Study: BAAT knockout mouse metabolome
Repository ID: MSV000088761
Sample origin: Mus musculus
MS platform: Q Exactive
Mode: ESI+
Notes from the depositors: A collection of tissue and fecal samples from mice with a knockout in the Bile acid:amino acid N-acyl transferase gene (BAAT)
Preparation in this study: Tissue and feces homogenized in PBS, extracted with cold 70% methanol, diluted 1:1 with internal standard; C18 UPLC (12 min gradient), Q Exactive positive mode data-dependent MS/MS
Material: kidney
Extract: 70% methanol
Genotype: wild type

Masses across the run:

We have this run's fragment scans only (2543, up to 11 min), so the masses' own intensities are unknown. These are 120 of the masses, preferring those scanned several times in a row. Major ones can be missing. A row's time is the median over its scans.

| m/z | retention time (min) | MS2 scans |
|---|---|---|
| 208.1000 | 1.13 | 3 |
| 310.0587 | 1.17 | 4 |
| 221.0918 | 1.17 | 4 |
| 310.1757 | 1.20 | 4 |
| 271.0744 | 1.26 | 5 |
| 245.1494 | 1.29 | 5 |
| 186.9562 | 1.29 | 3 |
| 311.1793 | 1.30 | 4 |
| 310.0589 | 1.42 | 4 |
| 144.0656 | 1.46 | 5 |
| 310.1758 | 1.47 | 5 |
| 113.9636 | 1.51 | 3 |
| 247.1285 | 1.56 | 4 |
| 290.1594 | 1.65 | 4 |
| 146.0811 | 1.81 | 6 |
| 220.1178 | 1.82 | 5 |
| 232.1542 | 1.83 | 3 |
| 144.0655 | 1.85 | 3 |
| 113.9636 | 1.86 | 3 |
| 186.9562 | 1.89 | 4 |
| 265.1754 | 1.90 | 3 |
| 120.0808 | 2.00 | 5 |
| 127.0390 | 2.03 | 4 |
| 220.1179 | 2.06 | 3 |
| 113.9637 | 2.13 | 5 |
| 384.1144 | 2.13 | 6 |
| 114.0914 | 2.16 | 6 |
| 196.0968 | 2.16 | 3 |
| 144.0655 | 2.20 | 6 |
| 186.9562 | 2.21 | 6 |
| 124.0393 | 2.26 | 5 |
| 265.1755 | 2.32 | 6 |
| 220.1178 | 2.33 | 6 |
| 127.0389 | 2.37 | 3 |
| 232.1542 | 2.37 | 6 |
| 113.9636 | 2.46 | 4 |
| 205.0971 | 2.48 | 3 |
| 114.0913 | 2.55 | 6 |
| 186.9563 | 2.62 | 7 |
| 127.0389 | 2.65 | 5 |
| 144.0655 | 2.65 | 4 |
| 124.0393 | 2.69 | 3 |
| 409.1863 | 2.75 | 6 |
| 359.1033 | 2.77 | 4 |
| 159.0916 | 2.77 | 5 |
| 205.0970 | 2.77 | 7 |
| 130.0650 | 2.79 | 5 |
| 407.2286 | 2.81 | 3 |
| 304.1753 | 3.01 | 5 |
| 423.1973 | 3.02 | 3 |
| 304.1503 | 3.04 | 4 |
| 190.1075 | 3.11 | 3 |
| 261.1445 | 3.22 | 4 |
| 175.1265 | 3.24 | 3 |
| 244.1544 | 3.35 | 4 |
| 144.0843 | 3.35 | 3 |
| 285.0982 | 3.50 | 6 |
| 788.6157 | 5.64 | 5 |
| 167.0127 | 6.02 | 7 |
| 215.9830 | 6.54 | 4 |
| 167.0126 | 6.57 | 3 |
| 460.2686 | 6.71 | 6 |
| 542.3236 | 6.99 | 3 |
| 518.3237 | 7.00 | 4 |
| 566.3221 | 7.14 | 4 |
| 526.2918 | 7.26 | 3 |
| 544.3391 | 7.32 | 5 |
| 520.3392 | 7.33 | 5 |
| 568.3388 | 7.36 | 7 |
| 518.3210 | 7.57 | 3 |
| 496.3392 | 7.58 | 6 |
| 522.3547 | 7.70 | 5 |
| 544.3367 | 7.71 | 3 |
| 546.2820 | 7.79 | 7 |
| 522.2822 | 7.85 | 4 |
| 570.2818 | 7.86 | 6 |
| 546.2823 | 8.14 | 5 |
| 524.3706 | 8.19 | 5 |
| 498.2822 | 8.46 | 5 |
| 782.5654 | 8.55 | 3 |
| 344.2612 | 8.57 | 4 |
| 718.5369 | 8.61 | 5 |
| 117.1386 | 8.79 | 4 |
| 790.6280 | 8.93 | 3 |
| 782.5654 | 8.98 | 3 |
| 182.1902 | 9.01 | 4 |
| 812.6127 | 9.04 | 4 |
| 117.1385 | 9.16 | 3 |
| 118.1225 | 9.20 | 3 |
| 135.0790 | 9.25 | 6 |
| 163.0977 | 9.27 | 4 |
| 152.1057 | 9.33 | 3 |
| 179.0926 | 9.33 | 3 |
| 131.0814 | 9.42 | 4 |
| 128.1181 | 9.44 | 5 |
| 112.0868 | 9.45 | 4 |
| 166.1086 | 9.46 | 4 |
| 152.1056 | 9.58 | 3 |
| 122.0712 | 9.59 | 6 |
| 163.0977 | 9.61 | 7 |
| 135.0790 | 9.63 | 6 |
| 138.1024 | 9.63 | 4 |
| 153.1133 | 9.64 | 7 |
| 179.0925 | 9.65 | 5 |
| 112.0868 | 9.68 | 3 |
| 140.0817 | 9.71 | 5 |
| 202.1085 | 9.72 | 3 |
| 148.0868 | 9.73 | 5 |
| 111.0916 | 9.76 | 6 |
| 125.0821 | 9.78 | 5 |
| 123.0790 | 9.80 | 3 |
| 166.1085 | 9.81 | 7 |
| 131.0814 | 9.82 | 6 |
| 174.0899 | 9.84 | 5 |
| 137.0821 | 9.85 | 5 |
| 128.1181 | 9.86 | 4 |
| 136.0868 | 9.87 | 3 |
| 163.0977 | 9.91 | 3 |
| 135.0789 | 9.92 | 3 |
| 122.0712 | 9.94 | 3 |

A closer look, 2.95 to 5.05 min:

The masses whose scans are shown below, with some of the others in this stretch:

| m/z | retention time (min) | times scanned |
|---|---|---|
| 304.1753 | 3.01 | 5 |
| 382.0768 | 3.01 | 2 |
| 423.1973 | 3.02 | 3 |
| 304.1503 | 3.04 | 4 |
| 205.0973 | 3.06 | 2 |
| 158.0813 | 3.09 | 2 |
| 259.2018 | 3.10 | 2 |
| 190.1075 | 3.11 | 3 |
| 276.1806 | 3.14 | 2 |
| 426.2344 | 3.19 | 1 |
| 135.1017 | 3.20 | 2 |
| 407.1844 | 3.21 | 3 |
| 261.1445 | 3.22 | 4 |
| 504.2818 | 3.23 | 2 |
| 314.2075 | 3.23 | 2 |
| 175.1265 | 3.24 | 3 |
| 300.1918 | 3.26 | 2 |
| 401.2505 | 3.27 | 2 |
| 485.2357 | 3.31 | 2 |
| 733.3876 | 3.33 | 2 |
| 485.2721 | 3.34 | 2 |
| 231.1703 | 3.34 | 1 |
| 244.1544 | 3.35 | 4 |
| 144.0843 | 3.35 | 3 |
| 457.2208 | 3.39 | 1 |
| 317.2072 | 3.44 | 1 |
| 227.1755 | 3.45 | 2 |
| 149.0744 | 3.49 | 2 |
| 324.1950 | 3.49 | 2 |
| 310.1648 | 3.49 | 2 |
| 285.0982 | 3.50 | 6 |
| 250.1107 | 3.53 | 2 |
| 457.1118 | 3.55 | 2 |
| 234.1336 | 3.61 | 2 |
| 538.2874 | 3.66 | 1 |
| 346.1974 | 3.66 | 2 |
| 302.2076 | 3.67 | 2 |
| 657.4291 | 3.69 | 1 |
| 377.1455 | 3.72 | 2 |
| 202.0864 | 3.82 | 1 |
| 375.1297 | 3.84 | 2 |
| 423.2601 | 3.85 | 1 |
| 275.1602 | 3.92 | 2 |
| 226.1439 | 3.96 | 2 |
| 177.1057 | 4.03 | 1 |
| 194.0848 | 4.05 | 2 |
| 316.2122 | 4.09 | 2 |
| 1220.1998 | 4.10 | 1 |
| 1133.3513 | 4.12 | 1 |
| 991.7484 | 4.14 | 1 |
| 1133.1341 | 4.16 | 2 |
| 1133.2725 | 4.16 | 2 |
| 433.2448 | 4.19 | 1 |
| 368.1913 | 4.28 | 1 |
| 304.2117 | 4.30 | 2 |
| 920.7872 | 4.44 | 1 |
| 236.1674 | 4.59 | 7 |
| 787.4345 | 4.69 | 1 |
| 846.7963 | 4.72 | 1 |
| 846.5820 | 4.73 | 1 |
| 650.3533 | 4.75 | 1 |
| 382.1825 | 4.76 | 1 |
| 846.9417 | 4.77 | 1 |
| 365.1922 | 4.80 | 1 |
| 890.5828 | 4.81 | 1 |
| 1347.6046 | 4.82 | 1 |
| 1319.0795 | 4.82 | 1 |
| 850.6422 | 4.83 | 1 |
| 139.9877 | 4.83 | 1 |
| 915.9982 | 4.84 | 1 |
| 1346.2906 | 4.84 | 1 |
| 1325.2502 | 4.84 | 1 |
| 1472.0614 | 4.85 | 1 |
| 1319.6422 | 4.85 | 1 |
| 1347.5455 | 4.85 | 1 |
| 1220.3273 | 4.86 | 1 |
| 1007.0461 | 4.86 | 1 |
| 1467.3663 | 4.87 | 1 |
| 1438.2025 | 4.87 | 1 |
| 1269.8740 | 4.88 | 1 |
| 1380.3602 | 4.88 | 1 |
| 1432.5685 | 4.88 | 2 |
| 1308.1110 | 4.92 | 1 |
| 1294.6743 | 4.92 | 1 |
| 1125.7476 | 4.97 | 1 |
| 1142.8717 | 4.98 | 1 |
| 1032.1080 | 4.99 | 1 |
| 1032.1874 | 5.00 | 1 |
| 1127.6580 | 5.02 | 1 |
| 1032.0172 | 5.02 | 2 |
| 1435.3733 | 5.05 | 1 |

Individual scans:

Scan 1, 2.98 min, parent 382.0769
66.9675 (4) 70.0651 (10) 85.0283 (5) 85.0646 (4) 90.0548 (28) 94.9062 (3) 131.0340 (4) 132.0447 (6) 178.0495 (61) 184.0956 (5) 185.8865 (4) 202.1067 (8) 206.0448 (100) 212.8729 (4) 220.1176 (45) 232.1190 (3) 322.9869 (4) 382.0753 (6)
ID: C16H16NO10+; most likely C16H15NO10 as [M+H]+. No structure assigned.
Fragment ions: 70.0651 C4H8N+; 85.0283 C4H5O2+; 90.0548 C3H8NO2+; 132.0447 C8H6NO+; 178.0495 C9H8NO3+; 206.0448 C10H8NO4+ loss of C6H8O6; 382.0753 C16H16NO10+ precursor

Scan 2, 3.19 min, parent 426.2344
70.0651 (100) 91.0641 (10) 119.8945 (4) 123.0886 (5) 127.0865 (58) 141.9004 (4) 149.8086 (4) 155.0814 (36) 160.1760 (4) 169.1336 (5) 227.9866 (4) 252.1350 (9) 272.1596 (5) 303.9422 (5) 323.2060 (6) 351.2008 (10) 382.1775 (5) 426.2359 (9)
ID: C19H32N5O6+; most likely C19H31N5O6 as [M+H]+. No structure assigned. Class: Polypeptides.
Ranked candidates for C19H31N5O6 [M+H]+: CC(C)C(NC(=O)C1CCCN1C(=O)C1CCCN1C(=O)CN)C(=O)NCC(=O)O (in silico): 17%; CC(C)C(NC(=O)C1CCCN1C(=O)CNC(=O)C1CCCN1C(=O)CN)C(=O)O (in silico): 7%; none of these: 76%
Fragment ions: 70.0651 C4H8N+; 127.0865 C6H11N2O+; 155.0814 C7H11N2O2+; 169.1336 C9H17N2O+; 272.1596 C12H22N3O4+ loss of C7H10N2O2; 426.2359 C19H32N5O6+ precursor

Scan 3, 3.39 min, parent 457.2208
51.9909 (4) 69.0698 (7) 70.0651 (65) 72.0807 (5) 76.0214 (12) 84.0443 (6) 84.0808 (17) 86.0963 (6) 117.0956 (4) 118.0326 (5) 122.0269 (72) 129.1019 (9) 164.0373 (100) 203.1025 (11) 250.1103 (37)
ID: Fragments with one fitting formula: 129.1019 C6H13N2O+, 86.0963 C5H12N+, 84.0808 C5H10N+, 84.0443 C4H6NO+, 72.0807 C4H10N+, 70.0651 C4H8N+, 69.0698 C5H9+. Possible markers: 84.0808 (lysine or pipecolate immonium), 70.0651 (proline immonium). Tentative formulas, best first: C18H37N2O9S+ 0.10.

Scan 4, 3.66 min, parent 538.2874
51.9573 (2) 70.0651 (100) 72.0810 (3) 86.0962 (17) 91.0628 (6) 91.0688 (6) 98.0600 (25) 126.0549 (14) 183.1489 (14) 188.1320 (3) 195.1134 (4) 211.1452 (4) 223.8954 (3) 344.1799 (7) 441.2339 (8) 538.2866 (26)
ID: C25H40N5O8+; most likely C25H39N5O8 as [M+H]+. No structure assigned. Class: Polypeptides.
Ranked candidates for C25H39N5O8 [M+H]+: CC(C)CC(NC(=O)C1CCCN1C(=O)C1CCCN1C(=O)C1CCCN1)C(=O)NC(CC(=O)O)C(=O)O (in silico): 9%; CCC(C)C(NC(=O)C1CCCN1C(=O)C1CCCN1C(=O)C1CCCN1)C(=O)NC(CC(=O)O)C(=O)O (in silico): 3%; none of these: 88%
Fragment ions: 70.0651 C4H8N+; 86.0962 C5H12N+; 98.0600 C5H8NO+; 126.0549 C6H8NO2+; 183.1489 C10H19N2O+; 195.1134 C10H15N2O2+; 344.1799 C15H26N3O6+ loss of C10H14N2O2; 441.2339 C20H33N4O7+ loss of C5H7NO; 538.2866 C25H40N5O8+ precursor

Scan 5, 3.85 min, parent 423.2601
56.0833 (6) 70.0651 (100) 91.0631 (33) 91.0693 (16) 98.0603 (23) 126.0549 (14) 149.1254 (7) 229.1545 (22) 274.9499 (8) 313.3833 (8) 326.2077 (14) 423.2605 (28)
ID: C21H35N4O5+; most likely C21H34N4O5 as [M+H]+. No structure assigned. Class: Polypeptides.
Ranked candidates for C21H34N4O5 [M+H]+: CC(C)CC(NC(=O)C1CCCN1C(=O)C1CCCN1C(=O)C1CCCN1)C(=O)O (in silico): 9%; CCC(C)C(NC(=O)C1CCCN1C(=O)C1CCCN1C(=O)C1CCCN1)C(=O)O (in silico): 9%; none of these: 82%
Fragment ions: 70.0651 C4H8N+; 98.0603 C5H8NO+; 126.0549 C6H8NO2+; 229.1545 C11H21N2O3+ loss of C10H14N2O2; 326.2077 C16H28N3O4+ loss of C5H7NO; 423.2605 C21H35N4O5+ precursor

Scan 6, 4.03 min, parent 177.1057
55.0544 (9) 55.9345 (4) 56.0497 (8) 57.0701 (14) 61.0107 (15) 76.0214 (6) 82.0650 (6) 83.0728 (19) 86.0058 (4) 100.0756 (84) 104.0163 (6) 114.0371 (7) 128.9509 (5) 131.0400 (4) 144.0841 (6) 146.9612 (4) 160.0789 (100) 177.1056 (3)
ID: Best ion formula, uncertain: C7H17N2OS+.
Fragment ions: 55.0544 C4H7+ loss of C3H10N2OS; 56.0497 C3H6N+ loss of C4H11NOS; 57.0701 C4H9+ loss of C3H8N2OS; 61.0107 C2H5S+ loss of C5H12N2O; 76.0214 C2H6NS+ loss of C5H11NO; 82.0650 C5H8N+; 86.0058 C3H4NS+; 100.0756 C5H10NO+ loss of C2H7NS; 104.0163 C3H6NOS+ loss of C4H11N; 114.0371 C5H8NS+; 160.0789 C7H14NOS+ loss of NH3; 177.1056 C7H17N2OS+ precursor

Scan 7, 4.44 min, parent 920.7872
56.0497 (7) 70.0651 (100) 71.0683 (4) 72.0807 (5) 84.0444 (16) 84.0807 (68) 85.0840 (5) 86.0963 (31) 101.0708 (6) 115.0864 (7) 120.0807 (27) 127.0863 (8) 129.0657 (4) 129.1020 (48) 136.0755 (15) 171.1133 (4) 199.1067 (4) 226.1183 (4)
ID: Fragments with one fitting formula: 136.0755 C8H10NO+, 129.1020 C6H13N2O+, 127.0863 C6H11N2O+, 120.0807 C8H10N+, 115.0864 C5H11N2O+, 101.0708 C4H9N2O+, 86.0963 C5H12N+, 84.0807 C5H10N+, 84.0444 C4H6NO+, 72.0807 C4H10N+, 70.0651 C4H8N+, 56.0497 C3H6N+. Possible markers: 120.0807 (phenylalanine immonium), 86.0963 (leucine or isoleucine immonium), 84.0807 (lysine or pipecolate immonium).

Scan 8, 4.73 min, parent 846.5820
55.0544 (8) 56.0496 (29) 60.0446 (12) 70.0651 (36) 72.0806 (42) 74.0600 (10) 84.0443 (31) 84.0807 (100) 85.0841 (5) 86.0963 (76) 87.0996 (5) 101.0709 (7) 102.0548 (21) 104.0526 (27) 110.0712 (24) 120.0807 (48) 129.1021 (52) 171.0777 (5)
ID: Fragments with one fitting formula: 129.1021 C6H13N2O+, 120.0807 C8H10N+, 110.0712 C5H8N3+, 102.0548 C4H8NO2+, 101.0709 C4H9N2O+, 86.0963 C5H12N+, 84.0807 C5H10N+, 84.0443 C4H6NO+, 74.0600 C3H8NO+, 72.0806 C4H10N+, 70.0651 C4H8N+, 60.0446 C2H6NO+, 56.0496 C3H6N+, 55.0544 C4H7+. Possible markers: 120.0807 (phenylalanine immonium), 110.0712 (histidine immonium), 86.0963 (leucine or isoleucine immonium).

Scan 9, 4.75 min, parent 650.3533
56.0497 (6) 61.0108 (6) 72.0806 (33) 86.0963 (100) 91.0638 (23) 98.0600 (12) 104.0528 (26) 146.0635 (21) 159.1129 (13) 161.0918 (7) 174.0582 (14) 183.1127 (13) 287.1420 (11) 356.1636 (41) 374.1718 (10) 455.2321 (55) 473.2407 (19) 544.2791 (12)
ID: C27H52N7O9S+; most likely C27H48N6O9S as [M+NH4]+. No structure assigned.
Ranked candidates for C27H48N6O9S [M+NH4]+: CSCCC(NC(C)=O)C(=O)NC(CC(C)C)C(=O)NC(CO)C(=O)NC(C(=O)NC(C)C(=O)NC(C)C(=O)O)C(C)C (in silico): 14%; none of these: 86%
Fragment ions: 56.0497 C3H6N+; 61.0108 C2H5S+; 72.0806 C4H10N+; 86.0963 C5H12N+; 98.0600 C5H8NO+; 104.0528 C4H10NS+; 146.0635 C6H12NOS+; 159.1129 C7H15N2O2+; 161.0918 C6H13N2O3+; 174.0582 C7H12NO2S+; 183.1127 C9H15N2O2+; 544.2791 C24H42N5O7S+ loss of C3H10N2O2

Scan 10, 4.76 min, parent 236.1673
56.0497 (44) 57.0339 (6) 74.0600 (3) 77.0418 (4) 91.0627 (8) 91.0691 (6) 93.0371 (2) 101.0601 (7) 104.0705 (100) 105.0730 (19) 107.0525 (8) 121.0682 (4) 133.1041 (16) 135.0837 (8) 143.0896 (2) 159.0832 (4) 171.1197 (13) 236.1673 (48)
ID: Tentative formulas, best first: C11H26NO2S+ 0.72. If right, neutral C11H25NO2S, [M+H]+. Under C11H26NO2S+: assigned ions: 171.1197 C10H19S+, 159.0832 C8H15OS+, 135.0837 C6H15OS+, 133.1041 C7H17S+, 107.0525 C4H11OS+, 104.0705 C4H10NO2+, 101.0601 C5H9O2+, 57.0339 C3H5O+, 56.0497 C3H6N+.

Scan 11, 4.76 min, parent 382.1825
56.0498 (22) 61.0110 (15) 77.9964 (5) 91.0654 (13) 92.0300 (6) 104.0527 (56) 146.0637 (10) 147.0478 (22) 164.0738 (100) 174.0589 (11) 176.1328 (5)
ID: Fragments with one fitting formula: 56.0498 C3H6N+. Tentative formulas, best first: C23H28NO2S+ 0.21.

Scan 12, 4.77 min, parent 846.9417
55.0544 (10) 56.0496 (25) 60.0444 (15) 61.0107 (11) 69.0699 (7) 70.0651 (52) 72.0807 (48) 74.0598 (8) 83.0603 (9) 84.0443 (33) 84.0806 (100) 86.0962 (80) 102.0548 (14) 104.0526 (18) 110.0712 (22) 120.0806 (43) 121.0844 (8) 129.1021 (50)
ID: Fragments with one fitting formula: 129.1021 C6H13N2O+, 120.0806 C8H10N+, 110.0712 C5H8N3+, 102.0548 C4H8NO2+, 86.0962 C5H12N+, 84.0806 C5H10N+, 84.0443 C4H6NO+, 83.0603 C4H7N2+, 74.0598 C3H8NO+, 72.0807 C4H10N+, 70.0651 C4H8N+, 69.0699 C5H9+, 60.0444 C2H6NO+, 56.0496 C3H6N+, 55.0544 C4H7+. Possible markers: 120.0806 (phenylalanine immonium), 110.0712 (histidine immonium), 86.0962 (leucine or isoleucine immonium).

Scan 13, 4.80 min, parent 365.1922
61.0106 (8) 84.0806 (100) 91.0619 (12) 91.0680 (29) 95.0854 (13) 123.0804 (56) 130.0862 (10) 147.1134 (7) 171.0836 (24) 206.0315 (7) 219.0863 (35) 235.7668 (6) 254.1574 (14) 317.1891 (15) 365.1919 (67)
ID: C16H33N2O3S2+; most likely C16H32N2O3S2 as [M+H]+. No structure assigned.
Ranked candidates for C16H32N2O3S2 [M+H]+: CSCCC(CCCCC(=O)NCCCCC(N)C(=O)O)SC (in silico): 18%; none of these: 82%
Fragment ions: 61.0106 C2H5S+; 84.0806 C5H10N+; 95.0854 C7H11+; 123.0804 C8H11O+; 130.0862 C6H12NO2+; 147.1134 C6H15N2O2+; 171.0836 C9H15OS+ loss of C7H18N2O2S; 219.0863 C10H19OS2+ loss of C6H14N2O2; 254.1574 C14H24NOS+; 317.1891 C15H29N2O3S+ loss of CH4S; 365.1919 C16H33N2O3S2+ precursor

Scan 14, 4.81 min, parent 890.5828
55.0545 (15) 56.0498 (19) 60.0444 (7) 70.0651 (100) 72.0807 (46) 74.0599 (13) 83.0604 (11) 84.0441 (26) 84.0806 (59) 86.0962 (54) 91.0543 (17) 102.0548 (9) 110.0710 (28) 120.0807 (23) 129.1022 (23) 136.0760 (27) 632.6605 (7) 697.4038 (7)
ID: Fragments with one fitting formula: 136.0760 C8H10NO+, 129.1022 C6H13N2O+, 120.0807 C8H10N+, 110.0710 C5H8N3+, 102.0548 C4H8NO2+, 91.0543 C7H7+, 86.0962 C5H12N+, 84.0806 C5H10N+, 84.0441 C4H6NO+, 83.0604 C4H7N2+, 74.0599 C3H8NO+, 72.0807 C4H10N+, 70.0651 C4H8N+, 60.0444 C2H6NO+, 56.0498 C3H6N+, 55.0545 C4H7+. Possible markers: 136.0760 (tyrosine immonium), 120.0807 (phenylalanine immonium), 110.0710 (histidine immonium).

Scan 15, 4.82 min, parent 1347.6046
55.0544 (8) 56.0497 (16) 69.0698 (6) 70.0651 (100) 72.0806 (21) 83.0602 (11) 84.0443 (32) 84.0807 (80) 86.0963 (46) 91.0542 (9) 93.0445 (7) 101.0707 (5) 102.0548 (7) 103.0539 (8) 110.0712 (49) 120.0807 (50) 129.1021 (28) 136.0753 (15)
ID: Fragments with one fitting formula: 136.0753 C8H10NO+, 129.1021 C6H13N2O+, 120.0807 C8H10N+, 110.0712 C5H8N3+, 103.0539 C8H7+, 102.0548 C4H8NO2+, 101.0707 C4H9N2O+, 93.0445 C5H5N2+, 91.0542 C7H7+, 86.0963 C5H12N+, 84.0807 C5H10N+, 84.0443 C4H6NO+, 83.0602 C4H7N2+, 72.0806 C4H10N+, 70.0651 C4H8N+, 69.0698 C5H9+, 56.0497 C3H6N+, 55.0544 C4H7+. Possible markers: 136.0753 (tyrosine immonium), 120.0807 (phenylalanine immonium), 110.0712 (histidine immonium).

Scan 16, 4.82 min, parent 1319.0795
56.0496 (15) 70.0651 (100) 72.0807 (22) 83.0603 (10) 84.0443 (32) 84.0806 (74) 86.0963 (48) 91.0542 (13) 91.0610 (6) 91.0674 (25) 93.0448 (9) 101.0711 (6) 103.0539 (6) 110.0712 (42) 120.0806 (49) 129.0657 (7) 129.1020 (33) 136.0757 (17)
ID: Fragments with one fitting formula: 136.0757 C8H10NO+, 129.1020 C6H13N2O+, 129.0657 C5H9N2O2+, 120.0806 C8H10N+, 110.0712 C5H8N3+, 103.0539 C8H7+, 101.0711 C4H9N2O+, 93.0448 C5H5N2+, 91.0542 C7H7+, 86.0963 C5H12N+, 84.0806 C5H10N+, 84.0443 C4H6NO+, 83.0603 C4H7N2+, 72.0807 C4H10N+, 70.0651 C4H8N+, 56.0496 C3H6N+. Possible markers: 136.0757 (tyrosine immonium), 120.0806 (phenylalanine immonium), 110.0712 (histidine immonium).

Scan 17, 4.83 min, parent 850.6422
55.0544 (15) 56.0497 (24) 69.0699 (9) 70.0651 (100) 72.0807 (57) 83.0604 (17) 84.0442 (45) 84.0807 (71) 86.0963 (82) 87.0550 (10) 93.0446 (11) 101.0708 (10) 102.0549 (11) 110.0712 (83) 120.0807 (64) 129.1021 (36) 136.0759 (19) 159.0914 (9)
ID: Fragments with one fitting formula: 159.0914 C10H11N2+, 136.0759 C8H10NO+, 129.1021 C6H13N2O+, 120.0807 C8H10N+, 110.0712 C5H8N3+, 102.0549 C4H8NO2+, 101.0708 C4H9N2O+, 93.0446 C5H5N2+, 87.0550 C3H7N2O+, 86.0963 C5H12N+, 84.0807 C5H10N+, 84.0442 C4H6NO+, 83.0604 C4H7N2+, 72.0807 C4H10N+, 70.0651 C4H8N+, 69.0699 C5H9+, 56.0497 C3H6N+, 55.0544 C4H7+. Possible markers: 136.0759 (tyrosine immonium), 120.0807 (phenylalanine immonium), 110.0712 (histidine immonium).

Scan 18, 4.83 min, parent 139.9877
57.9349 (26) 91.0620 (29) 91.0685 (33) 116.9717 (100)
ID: Likely inorganic or metal-containing ion. This scan alone may not settle the call.

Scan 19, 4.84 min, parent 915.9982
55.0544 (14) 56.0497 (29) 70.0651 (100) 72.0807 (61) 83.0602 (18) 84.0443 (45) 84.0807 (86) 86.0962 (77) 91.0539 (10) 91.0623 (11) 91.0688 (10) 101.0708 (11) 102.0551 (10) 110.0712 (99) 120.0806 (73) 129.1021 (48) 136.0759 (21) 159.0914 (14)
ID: Fragments with one fitting formula: 159.0914 C10H11N2+, 136.0759 C8H10NO+, 129.1021 C6H13N2O+, 120.0806 C8H10N+, 110.0712 C5H8N3+, 102.0551 C4H8NO2+, 101.0708 C4H9N2O+, 91.0539 C7H7+, 86.0962 C5H12N+, 84.0807 C5H10N+, 84.0443 C4H6NO+, 83.0602 C4H7N2+, 72.0807 C4H10N+, 70.0651 C4H8N+, 56.0497 C3H6N+, 55.0544 C4H7+. Possible markers: 136.0759 (tyrosine immonium), 120.0806 (phenylalanine immonium), 110.0712 (histidine immonium).

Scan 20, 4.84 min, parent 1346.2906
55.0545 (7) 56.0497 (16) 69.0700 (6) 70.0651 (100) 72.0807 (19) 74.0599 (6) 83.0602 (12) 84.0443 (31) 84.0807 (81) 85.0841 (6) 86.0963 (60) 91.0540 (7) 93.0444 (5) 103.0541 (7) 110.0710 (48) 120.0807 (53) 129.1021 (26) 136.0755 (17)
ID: Fragments with one fitting formula: 136.0755 C8H10NO+, 129.1021 C6H13N2O+, 120.0807 C8H10N+, 110.0710 C5H8N3+, 103.0541 C8H7+, 93.0444 C5H5N2+, 91.0540 C7H7+, 86.0963 C5H12N+, 84.0807 C5H10N+, 84.0443 C4H6NO+, 83.0602 C4H7N2+, 74.0599 C3H8NO+, 72.0807 C4H10N+, 70.0651 C4H8N+, 69.0700 C5H9+, 56.0497 C3H6N+, 55.0545 C4H7+. Possible markers: 136.0755 (tyrosine immonium), 120.0807 (phenylalanine immonium), 110.0710 (histidine immonium).

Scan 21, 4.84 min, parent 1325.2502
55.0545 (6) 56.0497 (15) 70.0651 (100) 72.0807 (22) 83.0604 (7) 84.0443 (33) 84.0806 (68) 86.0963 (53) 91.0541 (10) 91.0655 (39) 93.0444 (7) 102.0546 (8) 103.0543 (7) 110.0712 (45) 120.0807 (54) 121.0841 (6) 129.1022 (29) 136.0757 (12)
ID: Fragments with one fitting formula: 136.0757 C8H10NO+, 129.1022 C6H13N2O+, 120.0807 C8H10N+, 110.0712 C5H8N3+, 103.0543 C8H7+, 102.0546 C4H8NO2+, 93.0444 C5H5N2+, 91.0541 C7H7+, 86.0963 C5H12N+, 84.0806 C5H10N+, 84.0443 C4H6NO+, 83.0604 C4H7N2+, 72.0807 C4H10N+, 70.0651 C4H8N+, 56.0497 C3H6N+, 55.0545 C4H7+. Possible markers: 120.0807 (phenylalanine immonium), 110.0712 (histidine immonium), 86.0963 (leucine or isoleucine immonium).

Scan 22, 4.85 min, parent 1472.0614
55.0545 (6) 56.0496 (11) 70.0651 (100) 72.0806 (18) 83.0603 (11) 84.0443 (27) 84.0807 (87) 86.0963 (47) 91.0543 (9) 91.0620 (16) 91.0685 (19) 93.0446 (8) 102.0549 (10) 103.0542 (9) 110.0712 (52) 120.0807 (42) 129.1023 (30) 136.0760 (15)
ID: Fragments with one fitting formula: 136.0760 C8H10NO+, 129.1023 C6H13N2O+, 120.0807 C8H10N+, 110.0712 C5H8N3+, 103.0542 C8H7+, 102.0549 C4H8NO2+, 93.0446 C5H5N2+, 91.0543 C7H7+, 86.0963 C5H12N+, 84.0807 C5H10N+, 84.0443 C4H6NO+, 83.0603 C4H7N2+, 72.0806 C4H10N+, 70.0651 C4H8N+, 56.0496 C3H6N+, 55.0545 C4H7+. Possible markers: 120.0807 (phenylalanine immonium), 110.0712 (histidine immonium), 86.0963 (leucine or isoleucine immonium).

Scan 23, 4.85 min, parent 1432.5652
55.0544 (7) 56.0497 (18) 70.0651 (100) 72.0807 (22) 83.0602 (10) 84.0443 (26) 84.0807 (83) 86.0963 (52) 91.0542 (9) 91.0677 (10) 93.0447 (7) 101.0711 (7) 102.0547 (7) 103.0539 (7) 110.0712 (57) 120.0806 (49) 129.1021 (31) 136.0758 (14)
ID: Fragments with one fitting formula: 136.0758 C8H10NO+, 129.1021 C6H13N2O+, 120.0806 C8H10N+, 110.0712 C5H8N3+, 103.0539 C8H7+, 102.0547 C4H8NO2+, 101.0711 C4H9N2O+, 93.0447 C5H5N2+, 91.0542 C7H7+, 86.0963 C5H12N+, 84.0807 C5H10N+, 84.0443 C4H6NO+, 83.0602 C4H7N2+, 72.0807 C4H10N+, 70.0651 C4H8N+, 56.0497 C3H6N+, 55.0544 C4H7+. Possible markers: 120.0806 (phenylalanine immonium), 110.0712 (histidine immonium), 86.0963 (leucine or isoleucine immonium).

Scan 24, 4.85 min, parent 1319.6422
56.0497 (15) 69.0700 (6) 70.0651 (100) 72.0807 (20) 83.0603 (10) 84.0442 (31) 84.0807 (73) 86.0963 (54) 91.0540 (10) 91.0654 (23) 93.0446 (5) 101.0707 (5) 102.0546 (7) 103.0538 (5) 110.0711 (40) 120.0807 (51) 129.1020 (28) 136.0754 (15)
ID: Fragments with one fitting formula: 136.0754 C8H10NO+, 129.1020 C6H13N2O+, 120.0807 C8H10N+, 110.0711 C5H8N3+, 103.0538 C8H7+, 102.0546 C4H8NO2+, 101.0707 C4H9N2O+, 93.0446 C5H5N2+, 91.0540 C7H7+, 86.0963 C5H12N+, 84.0807 C5H10N+, 84.0442 C4H6NO+, 83.0603 C4H7N2+, 72.0807 C4H10N+, 70.0651 C4H8N+, 69.0700 C5H9+, 56.0497 C3H6N+. Possible markers: 120.0807 (phenylalanine immonium), 110.0711 (histidine immonium), 86.0963 (leucine or isoleucine immonium).

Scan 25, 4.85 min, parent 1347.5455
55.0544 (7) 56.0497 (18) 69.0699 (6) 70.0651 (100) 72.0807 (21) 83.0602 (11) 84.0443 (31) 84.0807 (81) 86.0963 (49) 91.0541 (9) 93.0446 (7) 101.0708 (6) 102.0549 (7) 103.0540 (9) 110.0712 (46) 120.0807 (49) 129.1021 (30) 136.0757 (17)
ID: Fragments with one fitting formula: 136.0757 C8H10NO+, 129.1021 C6H13N2O+, 120.0807 C8H10N+, 110.0712 C5H8N3+, 103.0540 C8H7+, 102.0549 C4H8NO2+, 101.0708 C4H9N2O+, 93.0446 C5H5N2+, 91.0541 C7H7+, 86.0963 C5H12N+, 84.0807 C5H10N+, 84.0443 C4H6NO+, 83.0602 C4H7N2+, 72.0807 C4H10N+, 70.0651 C4H8N+, 69.0699 C5H9+, 56.0497 C3H6N+, 55.0544 C4H7+. Possible markers: 136.0757 (tyrosine immonium), 120.0807 (phenylalanine immonium), 110.0712 (histidine immonium).

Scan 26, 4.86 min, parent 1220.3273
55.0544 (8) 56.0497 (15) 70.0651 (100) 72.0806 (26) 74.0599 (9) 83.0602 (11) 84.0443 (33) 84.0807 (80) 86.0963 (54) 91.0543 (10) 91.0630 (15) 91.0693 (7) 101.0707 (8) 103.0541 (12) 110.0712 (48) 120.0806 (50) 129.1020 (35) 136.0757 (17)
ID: Fragments with one fitting formula: 136.0757 C8H10NO+, 129.1020 C6H13N2O+, 120.0806 C8H10N+, 110.0712 C5H8N3+, 103.0541 C8H7+, 101.0707 C4H9N2O+, 91.0543 C7H7+, 86.0963 C5H12N+, 84.0807 C5H10N+, 84.0443 C4H6NO+, 83.0602 C4H7N2+, 74.0599 C3H8NO+, 72.0806 C4H10N+, 70.0651 C4H8N+, 56.0497 C3H6N+, 55.0544 C4H7+. Possible markers: 136.0757 (tyrosine immonium), 120.0806 (phenylalanine immonium), 110.0712 (histidine immonium).

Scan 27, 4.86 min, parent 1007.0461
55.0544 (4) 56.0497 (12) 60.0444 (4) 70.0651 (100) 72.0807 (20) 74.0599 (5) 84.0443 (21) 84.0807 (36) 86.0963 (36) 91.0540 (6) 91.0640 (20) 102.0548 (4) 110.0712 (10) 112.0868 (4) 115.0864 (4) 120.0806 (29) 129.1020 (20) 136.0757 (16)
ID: Fragments with one fitting formula: 136.0757 C8H10NO+, 129.1020 C6H13N2O+, 120.0806 C8H10N+, 110.0712 C5H8N3+, 91.0540 C7H7+, 86.0963 C5H12N+, 84.0807 C5H10N+, 84.0443 C4H6NO+, 72.0807 C4H10N+, 70.0651 C4H8N+, 56.0497 C3H6N+. Possible markers: 136.0757 (tyrosine immonium), 120.0806 (phenylalanine immonium), 86.0963 (leucine or isoleucine immonium).

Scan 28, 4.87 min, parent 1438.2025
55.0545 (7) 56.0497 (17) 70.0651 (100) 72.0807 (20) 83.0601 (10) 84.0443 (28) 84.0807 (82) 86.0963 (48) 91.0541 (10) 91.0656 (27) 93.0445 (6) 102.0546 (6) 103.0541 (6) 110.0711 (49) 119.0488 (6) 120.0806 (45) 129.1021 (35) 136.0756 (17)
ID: Fragments with one fitting formula: 136.0756 C8H10NO+, 129.1021 C6H13N2O+, 120.0806 C8H10N+, 110.0711 C5H8N3+, 103.0541 C8H7+, 102.0546 C4H8NO2+, 93.0445 C5H5N2+, 91.0541 C7H7+, 86.0963 C5H12N+, 84.0807 C5H10N+, 84.0443 C4H6NO+, 83.0601 C4H7N2+, 72.0807 C4H10N+, 70.0651 C4H8N+, 56.0497 C3H6N+, 55.0545 C4H7+. Possible markers: 136.0756 (tyrosine immonium), 120.0806 (phenylalanine immonium), 110.0711 (histidine immonium).

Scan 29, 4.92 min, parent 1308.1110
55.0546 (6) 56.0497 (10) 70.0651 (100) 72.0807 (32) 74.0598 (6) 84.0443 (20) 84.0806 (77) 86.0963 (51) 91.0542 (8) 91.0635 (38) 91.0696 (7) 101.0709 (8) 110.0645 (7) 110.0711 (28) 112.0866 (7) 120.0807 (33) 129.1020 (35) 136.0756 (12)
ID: Fragments with one fitting formula: 136.0756 C8H10NO+, 129.1020 C6H13N2O+, 120.0807 C8H10N+, 112.0866 C5H10N3+, 110.0711 C5H8N3+, 101.0709 C4H9N2O+, 91.0542 C7H7+, 86.0963 C5H12N+, 84.0806 C5H10N+, 84.0443 C4H6NO+, 74.0598 C3H8NO+, 72.0807 C4H10N+, 70.0651 C4H8N+, 56.0497 C3H6N+, 55.0546 C4H7+. Possible markers: 120.0807 (phenylalanine immonium), 110.0711 (histidine immonium), 86.0963 (leucine or isoleucine immonium).

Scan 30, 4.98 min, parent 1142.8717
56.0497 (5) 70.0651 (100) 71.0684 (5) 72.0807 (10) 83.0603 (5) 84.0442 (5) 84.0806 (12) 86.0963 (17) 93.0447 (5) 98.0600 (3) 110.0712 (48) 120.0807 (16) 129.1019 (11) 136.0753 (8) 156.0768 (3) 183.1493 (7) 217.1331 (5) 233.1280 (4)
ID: Fragments with one fitting formula: 136.0753 C8H10NO+, 129.1019 C6H13N2O+, 120.0807 C8H10N+, 110.0712 C5H8N3+, 86.0963 C5H12N+, 84.0806 C5H10N+, 72.0807 C4H10N+, 70.0651 C4H8N+. Possible markers: 120.0807 (phenylalanine immonium), 110.0712 (histidine immonium), 86.0963 (leucine or isoleucine immonium).

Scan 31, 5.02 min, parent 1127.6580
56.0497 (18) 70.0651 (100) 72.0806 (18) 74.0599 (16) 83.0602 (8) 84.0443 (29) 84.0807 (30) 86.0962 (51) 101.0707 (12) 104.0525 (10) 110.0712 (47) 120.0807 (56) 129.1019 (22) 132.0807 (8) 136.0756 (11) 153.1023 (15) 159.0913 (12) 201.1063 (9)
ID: Best ion formula, uncertain: C57H91N8O15+.
Ranked candidates for C57H87N7O15 [M+NH4]+: Plitidepsin, CCC(C)C1NC(=O)C(NC(=O)C(CC(C)C)N(C)C(=O)C2CCCN2C(=O)C(C)=O)C(C)OC(=O)C(Cc2ccc(OC)cc2)N(C)C(=O)C2CCCN2C(=O)C(CC(C)C)NC(=O)C(C)C(=O)C(C(C)C)OC(=O)CC1O: 35%; none of these: 65%
Fragment ions: 56.0497 C3H6N+; 70.0651 C4H8N+; 72.0806 C4H10N+; 74.0599 C3H8NO+; 83.0602 C4H7N2+; 84.0443 C4H6NO+; 84.0807 C5H10N+; 86.0962 C5H12N+; 101.0707 C4H9N2O+; 110.0712 C5H8N3+; 120.0807 C8H10N+; 129.1019 C6H13N2O+; 132.0807 C9H10N+; 136.0756 C8H10NO+; 153.1023 C8H13N2O+; 159.0913 C10H11N2+

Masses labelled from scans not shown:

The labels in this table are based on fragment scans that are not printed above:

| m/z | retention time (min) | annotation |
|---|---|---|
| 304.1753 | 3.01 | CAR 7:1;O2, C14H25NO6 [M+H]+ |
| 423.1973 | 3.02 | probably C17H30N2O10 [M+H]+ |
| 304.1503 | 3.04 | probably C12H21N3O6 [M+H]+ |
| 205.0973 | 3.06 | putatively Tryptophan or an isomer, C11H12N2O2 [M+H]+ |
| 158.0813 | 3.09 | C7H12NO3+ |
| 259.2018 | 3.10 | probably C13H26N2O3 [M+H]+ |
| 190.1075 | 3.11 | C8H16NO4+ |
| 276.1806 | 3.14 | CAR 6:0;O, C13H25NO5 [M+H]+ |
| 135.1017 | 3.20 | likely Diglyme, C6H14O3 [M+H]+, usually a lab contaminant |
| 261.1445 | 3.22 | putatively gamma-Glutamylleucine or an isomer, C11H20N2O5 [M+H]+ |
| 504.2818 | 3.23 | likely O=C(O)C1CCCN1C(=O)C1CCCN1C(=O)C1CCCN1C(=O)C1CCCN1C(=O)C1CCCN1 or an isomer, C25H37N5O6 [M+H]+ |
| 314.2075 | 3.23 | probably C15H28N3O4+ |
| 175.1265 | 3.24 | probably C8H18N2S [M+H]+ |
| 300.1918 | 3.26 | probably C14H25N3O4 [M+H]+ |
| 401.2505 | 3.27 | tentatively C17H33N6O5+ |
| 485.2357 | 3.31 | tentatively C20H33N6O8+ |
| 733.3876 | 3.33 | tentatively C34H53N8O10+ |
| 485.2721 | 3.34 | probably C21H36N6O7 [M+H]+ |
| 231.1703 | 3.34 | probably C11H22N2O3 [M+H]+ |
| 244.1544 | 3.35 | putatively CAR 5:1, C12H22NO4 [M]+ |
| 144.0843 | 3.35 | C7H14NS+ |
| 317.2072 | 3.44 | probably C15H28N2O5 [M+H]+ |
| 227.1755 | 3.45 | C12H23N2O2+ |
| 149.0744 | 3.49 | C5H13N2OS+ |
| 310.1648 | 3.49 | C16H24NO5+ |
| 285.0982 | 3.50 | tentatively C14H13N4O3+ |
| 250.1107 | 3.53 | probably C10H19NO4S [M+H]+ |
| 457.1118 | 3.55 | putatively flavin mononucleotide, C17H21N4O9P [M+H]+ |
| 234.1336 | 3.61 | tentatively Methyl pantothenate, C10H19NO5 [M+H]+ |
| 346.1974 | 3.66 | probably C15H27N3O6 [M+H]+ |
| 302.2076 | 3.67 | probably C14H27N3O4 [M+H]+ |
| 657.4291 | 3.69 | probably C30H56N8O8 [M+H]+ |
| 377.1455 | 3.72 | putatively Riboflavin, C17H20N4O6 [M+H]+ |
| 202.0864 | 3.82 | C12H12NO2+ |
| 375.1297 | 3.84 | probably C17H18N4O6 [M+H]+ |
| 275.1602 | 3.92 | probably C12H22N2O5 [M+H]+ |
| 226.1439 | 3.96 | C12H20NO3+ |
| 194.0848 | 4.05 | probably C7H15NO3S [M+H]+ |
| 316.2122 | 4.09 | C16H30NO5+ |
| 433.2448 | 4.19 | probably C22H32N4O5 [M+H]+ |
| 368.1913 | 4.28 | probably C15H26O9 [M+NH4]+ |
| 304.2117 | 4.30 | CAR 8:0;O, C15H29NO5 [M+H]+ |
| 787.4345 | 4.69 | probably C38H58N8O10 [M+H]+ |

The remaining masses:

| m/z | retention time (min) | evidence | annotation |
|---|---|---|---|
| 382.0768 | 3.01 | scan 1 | probably C16H15NO10 [M+H]+ |
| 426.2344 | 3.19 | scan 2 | probably C19H31N5O6 [M+H]+ |
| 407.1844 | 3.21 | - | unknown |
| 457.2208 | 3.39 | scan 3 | unknown |
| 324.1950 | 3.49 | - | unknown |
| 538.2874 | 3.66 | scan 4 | probably C25H39N5O8 [M+H]+ |
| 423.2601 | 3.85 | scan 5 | probably C21H34N4O5 [M+H]+ |
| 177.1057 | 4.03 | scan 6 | tentatively C7H17N2OS+ |
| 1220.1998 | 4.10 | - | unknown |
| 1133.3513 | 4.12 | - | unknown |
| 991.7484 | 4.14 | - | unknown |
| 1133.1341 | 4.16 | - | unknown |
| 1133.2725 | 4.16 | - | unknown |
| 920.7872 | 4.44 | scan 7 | unknown |
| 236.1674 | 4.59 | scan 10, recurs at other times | unknown (perhaps background, or a peak's tail) |
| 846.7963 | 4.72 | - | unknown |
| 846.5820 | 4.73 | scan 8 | unknown |
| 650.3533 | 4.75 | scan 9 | probably C27H48N6O9S [M+NH4]+ |
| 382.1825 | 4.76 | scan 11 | unknown |
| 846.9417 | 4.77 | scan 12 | unknown |
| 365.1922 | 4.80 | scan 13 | probably C16H32N2O3S2 [M+H]+ |
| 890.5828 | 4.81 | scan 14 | unknown |
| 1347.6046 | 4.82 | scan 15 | unknown |
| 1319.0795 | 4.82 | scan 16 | unknown |
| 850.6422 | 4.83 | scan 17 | unknown |
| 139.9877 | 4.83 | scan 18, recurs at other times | probably an inorganic or metal-containing ion (perhaps background, or a peak's tail) |
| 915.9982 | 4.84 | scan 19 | unknown |
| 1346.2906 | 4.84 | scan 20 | unknown |
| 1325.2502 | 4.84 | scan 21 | unknown |
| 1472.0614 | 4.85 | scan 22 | unknown |
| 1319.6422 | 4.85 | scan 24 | unknown |
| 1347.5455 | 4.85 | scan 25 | unknown |
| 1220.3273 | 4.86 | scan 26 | unknown |
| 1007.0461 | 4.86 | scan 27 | unknown |
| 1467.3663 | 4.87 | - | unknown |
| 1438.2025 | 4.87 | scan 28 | unknown |
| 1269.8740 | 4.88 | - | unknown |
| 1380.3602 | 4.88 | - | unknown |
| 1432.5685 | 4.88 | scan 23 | unknown |
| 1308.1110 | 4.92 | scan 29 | unknown |
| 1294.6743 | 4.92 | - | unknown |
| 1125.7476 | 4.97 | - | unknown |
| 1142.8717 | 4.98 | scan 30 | unknown |
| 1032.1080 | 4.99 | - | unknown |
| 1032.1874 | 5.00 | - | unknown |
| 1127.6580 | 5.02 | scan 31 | tentatively C57H91N8O15+ |
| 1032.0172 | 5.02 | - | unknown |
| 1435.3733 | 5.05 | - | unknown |